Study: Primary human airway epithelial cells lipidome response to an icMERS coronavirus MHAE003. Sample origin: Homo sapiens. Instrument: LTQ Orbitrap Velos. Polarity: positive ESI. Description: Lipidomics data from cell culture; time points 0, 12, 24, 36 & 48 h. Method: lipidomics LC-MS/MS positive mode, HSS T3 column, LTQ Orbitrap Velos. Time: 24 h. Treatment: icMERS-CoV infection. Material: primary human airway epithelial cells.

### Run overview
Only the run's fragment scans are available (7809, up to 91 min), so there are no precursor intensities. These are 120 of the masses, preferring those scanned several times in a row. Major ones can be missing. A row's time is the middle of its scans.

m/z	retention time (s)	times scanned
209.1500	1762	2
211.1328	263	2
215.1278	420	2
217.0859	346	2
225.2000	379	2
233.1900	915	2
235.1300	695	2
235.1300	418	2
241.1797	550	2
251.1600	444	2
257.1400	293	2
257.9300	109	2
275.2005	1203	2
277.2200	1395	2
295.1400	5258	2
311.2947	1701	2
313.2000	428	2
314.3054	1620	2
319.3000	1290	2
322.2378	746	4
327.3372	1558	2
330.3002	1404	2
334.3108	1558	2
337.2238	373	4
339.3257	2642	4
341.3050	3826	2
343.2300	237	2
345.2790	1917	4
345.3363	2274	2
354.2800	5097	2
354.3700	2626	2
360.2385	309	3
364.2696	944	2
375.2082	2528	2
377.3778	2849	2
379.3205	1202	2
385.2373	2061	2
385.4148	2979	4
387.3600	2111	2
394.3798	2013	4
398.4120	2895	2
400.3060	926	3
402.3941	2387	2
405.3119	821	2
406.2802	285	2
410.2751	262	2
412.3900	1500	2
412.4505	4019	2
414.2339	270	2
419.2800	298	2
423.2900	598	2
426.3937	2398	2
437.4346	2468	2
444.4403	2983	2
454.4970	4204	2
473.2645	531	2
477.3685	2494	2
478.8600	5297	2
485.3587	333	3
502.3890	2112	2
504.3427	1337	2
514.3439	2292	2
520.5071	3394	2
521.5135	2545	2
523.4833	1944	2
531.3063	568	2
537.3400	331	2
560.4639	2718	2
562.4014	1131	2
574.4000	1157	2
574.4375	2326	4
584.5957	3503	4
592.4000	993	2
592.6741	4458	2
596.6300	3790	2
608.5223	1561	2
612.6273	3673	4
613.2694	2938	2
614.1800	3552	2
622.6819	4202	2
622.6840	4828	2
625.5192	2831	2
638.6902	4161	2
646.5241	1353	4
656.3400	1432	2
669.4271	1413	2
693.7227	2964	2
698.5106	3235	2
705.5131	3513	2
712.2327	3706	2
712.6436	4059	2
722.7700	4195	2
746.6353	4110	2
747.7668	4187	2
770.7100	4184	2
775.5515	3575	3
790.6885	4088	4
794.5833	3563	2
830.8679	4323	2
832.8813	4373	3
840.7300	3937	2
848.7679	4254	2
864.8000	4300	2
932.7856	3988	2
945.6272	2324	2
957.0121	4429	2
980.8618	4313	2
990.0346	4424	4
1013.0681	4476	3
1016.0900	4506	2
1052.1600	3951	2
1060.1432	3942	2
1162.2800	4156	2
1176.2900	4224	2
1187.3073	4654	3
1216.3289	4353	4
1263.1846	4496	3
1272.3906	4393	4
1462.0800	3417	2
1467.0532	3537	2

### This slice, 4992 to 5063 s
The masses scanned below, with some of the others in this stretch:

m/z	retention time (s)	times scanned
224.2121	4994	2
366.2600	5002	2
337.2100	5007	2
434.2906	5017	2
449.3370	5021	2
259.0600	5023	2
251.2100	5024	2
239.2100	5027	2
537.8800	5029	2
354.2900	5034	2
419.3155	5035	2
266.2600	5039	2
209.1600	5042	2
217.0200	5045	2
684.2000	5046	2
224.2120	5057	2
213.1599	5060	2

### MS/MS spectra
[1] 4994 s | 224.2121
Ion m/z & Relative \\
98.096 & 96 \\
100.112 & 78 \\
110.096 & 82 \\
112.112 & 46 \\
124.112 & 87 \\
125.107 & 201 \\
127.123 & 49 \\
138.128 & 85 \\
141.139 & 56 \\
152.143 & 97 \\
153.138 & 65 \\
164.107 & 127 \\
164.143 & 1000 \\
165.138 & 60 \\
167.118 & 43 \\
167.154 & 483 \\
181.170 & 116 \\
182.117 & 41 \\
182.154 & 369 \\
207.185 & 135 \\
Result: C13H26N3+; most likely C13H25N3 as [M+H]+. No structure assigned. (p = 0.87).
Fragment ions: m/z 98.096 C6H12N+; m/z 100.112 C6H14N+; m/z 110.096 C7H12N+; m/z 112.112 C7H14N+; m/z 124.112 C8H14N+; m/z 125.107 C7H13N2+ loss of C6H13N; m/z 127.123 C7H15N2+ loss of C6H11N; m/z 138.128 C9H16N+ loss of C4H10N2; m/z 141.139 C8H17N2+ loss of C5H9N; m/z 152.143 C10H18N+ loss of C3H8N2; m/z 153.138 C9H17N2+ loss of C4H9N; m/z 164.143 C11H18N+ loss of C2H8N2; m/z 165.138 C10H17N2+ loss of C3H9N; m/z 167.154 C10H19N2+ loss of C3H7N; m/z 181.170 C11H21N2+ loss of C2H5N; m/z 207.185 C13H23N2+ loss of NH3
Possible structures for C13H25N3 [M+H]+ (probability): 0.11 CC(C)C1N2CC3(C)CN1CC(C)(C2)C3N; 0.89 none of these

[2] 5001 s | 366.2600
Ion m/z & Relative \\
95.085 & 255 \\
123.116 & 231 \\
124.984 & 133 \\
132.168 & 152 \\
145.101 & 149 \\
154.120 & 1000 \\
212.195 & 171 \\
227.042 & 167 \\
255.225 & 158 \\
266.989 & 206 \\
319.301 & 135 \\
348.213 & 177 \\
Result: Fragments with one fitting formula: 145.101 C11H13+, 123.116 C9H15+, 95.085 C7H11+.

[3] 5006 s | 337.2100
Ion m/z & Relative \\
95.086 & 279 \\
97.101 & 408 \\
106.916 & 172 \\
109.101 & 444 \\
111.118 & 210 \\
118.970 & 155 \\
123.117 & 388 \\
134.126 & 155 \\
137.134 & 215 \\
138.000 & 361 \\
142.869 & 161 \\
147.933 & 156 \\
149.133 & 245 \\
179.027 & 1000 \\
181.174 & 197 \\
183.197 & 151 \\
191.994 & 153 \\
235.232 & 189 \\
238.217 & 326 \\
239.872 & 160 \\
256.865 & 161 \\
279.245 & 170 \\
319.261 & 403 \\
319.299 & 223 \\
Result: Fragments with one fitting formula: 149.133 C11H17+, 123.117 C9H15+, 111.118 C8H15+, 109.101 C8H13+, 97.101 C7H13+, 95.086 C7H11+.

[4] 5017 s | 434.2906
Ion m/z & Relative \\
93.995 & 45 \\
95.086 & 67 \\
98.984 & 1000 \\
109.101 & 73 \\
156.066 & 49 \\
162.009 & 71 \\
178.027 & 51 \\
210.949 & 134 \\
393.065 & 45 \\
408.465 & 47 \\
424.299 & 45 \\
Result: Fragments with one fitting formula: 109.101 C8H13+, 95.086 C7H11+.

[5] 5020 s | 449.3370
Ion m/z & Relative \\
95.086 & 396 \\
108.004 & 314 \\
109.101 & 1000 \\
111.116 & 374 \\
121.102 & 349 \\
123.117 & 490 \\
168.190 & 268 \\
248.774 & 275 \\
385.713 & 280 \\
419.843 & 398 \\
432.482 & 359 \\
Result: Best ion formula, uncertain: C26H45N2O4+. (p = 0.51).
Fragment ions: m/z 95.086 C7H11+; m/z 109.101 C8H13+; m/z 111.116 C8H15+; m/z 121.102 C9H13+; m/z 123.117 C9H15+

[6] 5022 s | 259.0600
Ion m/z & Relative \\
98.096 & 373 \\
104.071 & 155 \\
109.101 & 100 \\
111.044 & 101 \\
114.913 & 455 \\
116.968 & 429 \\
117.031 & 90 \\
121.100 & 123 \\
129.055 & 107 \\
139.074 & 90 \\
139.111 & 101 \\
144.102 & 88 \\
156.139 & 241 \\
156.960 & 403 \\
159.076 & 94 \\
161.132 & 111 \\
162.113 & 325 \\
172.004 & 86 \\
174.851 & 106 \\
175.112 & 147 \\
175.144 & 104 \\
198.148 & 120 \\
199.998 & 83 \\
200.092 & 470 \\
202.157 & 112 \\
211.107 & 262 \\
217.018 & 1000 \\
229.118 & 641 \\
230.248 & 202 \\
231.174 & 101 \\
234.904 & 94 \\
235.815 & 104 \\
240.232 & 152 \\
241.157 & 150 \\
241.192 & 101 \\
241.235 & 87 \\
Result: Fragments with one fitting formula: 104.071 C4H10NO2+, 98.096 C6H12N+.

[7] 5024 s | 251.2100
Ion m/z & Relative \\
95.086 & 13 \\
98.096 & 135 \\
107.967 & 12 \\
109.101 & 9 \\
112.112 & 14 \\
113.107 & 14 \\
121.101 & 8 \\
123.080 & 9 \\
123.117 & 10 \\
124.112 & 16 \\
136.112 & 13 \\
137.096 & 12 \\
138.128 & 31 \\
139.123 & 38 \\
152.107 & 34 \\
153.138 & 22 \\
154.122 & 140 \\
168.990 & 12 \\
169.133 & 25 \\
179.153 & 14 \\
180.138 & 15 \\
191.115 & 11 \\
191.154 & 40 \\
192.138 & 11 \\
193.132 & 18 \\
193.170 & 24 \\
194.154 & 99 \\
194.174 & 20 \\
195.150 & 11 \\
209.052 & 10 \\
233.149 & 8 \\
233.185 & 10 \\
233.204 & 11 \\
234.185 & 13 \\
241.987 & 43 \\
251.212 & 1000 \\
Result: Formula candidates: C15H27N2O+ 0.59. Top candidate: [M+H]+ of C15H26N2O. Under C15H27N2O+: fragments: 234.185 C15H24NO+, 195.150 C11H19N2O+, 194.154 C12H20NO+, 193.170 C12H21N2+, 192.138 C12H18NO+, 191.154 C12H19N2+, 180.138 C11H18NO+, 179.153 C11H19N2+, 169.133 C9H17N2O+, 154.122 C9H16NO+, 153.138 C9H17N2+, 152.107 C9H14NO+, 139.123 C8H15N2+, 138.128 C9H16N+, 137.096 C9H13O+, 136.112 C9H14N+, 124.112 C8H14N+, 123.117 C9H15+, 123.080 C8H11O+, 121.101 C9H13+, 113.107 C6H13N2+, 112.112 C7H14N+, 109.101 C8H13+, 98.096 C6H12N+, 95.086 C7H11+.

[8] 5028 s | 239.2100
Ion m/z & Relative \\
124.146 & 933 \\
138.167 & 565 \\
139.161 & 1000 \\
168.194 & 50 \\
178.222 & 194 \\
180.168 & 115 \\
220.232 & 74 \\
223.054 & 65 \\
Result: Composition C14H27N2O+; not identified further. A better scan would help confirm this. Some main peaks are unassigned, so the spectrum may be mixed.

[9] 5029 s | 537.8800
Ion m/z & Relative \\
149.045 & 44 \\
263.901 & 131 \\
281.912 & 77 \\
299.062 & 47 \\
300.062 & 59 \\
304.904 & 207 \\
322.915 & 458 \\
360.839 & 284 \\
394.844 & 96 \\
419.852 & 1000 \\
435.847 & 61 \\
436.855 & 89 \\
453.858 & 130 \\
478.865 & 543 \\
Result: Reads as inorganic or metal-containing ion. (p = 0.80)

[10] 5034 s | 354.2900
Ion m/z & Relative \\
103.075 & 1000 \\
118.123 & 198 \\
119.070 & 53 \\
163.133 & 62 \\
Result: Fragments with one fitting formula: 119.070 C5H11O3+, 118.123 C6H16NO+.

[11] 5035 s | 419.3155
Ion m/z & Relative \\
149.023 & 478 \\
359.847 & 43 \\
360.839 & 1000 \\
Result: C26H43O4+; most likely C26H42O4 as [M+H]+. No structure assigned. Some main peaks are unassigned, so the spectrum may be mixed.

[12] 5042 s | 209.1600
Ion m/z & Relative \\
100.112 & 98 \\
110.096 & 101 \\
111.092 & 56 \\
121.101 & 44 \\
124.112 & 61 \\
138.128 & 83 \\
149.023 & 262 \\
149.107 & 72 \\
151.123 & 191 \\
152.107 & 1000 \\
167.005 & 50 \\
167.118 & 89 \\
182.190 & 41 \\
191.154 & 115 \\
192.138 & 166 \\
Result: Unassigned.

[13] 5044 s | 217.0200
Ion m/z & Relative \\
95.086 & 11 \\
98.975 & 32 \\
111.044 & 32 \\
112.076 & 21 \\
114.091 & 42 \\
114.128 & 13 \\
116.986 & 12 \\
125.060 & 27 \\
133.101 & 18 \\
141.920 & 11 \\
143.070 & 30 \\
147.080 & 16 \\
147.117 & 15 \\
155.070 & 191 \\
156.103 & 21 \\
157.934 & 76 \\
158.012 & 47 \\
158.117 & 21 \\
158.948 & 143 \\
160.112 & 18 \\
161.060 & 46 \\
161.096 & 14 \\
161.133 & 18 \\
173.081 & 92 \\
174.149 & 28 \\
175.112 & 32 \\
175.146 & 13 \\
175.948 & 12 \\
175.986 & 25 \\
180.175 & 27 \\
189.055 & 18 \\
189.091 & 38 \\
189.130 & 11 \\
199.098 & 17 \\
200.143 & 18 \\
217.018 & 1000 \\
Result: Unknown.

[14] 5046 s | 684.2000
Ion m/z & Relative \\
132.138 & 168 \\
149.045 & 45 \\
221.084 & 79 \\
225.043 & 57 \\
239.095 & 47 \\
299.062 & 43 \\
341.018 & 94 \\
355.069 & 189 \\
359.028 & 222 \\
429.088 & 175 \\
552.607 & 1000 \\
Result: Reads as siloxane background ion. (p = 0.95)

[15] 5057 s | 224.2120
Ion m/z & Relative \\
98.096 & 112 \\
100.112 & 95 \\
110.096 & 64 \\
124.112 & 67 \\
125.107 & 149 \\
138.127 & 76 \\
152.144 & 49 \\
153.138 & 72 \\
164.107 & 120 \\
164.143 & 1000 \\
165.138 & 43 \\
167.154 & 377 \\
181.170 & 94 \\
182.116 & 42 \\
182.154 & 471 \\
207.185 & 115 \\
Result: C13H26N3+; most likely C13H25N3 as [M+H]+. No structure assigned. (p = 0.87).
Fragment ions: m/z 98.096 C6H12N+; m/z 100.112 C6H14N+; m/z 110.096 C7H12N+; m/z 124.112 C8H14N+; m/z 125.107 C7H13N2+ loss of C6H13N; m/z 138.127 C9H16N+ loss of C4H10N2; m/z 152.144 C10H18N+ loss of C3H8N2; m/z 153.138 C9H17N2+ loss of C4H9N; m/z 164.143 C11H18N+ loss of C2H8N2; m/z 165.138 C10H17N2+ loss of C3H9N; m/z 167.154 C10H19N2+ loss of C3H7N; m/z 181.170 C11H21N2+ loss of C2H5N; m/z 207.185 C13H23N2+ loss of NH3
Possible structures for C13H25N3 [M+H]+ (probability): 0.11 CC(C)C1N2CC3(C)CN1CC(C)(C2)C3N; 0.89 none of these

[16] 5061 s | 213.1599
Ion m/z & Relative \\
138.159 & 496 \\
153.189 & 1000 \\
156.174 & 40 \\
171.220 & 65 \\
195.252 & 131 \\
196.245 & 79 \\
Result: Composition C11H21N2O2+; not identified further. A better scan would help confirm this. Some main peaks are unassigned, so the spectrum may be mixed.

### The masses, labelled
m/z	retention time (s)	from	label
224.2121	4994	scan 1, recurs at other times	probably C13H25N3 [M+H]+ (perhaps background, or a peak's tail)
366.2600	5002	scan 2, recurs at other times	not assigned (perhaps background, or a peak's tail)
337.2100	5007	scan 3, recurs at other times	not assigned (perhaps background, or a peak's tail)
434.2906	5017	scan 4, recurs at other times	not assigned (perhaps background, or a peak's tail)
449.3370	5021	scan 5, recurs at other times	tentatively C26H45N2O4+ (perhaps background, or a peak's tail)
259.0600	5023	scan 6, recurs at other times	not assigned (perhaps background, or a peak's tail)
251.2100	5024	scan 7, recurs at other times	not assigned (perhaps background, or a peak's tail)
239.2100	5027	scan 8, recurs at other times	probably C14H27N2O+ (the spectrum may be mixed) (perhaps background, or a peak's tail)
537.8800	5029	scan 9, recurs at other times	probably an inorganic or metal-containing ion (perhaps background, or a peak's tail)
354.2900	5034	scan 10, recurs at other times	not assigned (perhaps background, or a peak's tail)
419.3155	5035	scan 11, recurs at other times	probably C26H42O4 [M+H]+ (the spectrum may be mixed) (perhaps background, or a peak's tail)
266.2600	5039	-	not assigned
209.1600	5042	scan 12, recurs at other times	not assigned (perhaps background, or a peak's tail)
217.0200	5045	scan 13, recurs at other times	not assigned (perhaps background, or a peak's tail)
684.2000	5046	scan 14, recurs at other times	probably a siloxane background ion (perhaps background, or a peak's tail)
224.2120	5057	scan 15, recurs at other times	probably C13H25N3 [M+H]+ (perhaps background, or a peak's tail)
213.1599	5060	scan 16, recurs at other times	probably C11H21N2O2+ (the spectrum may be mixed) (perhaps background, or a peak's tail)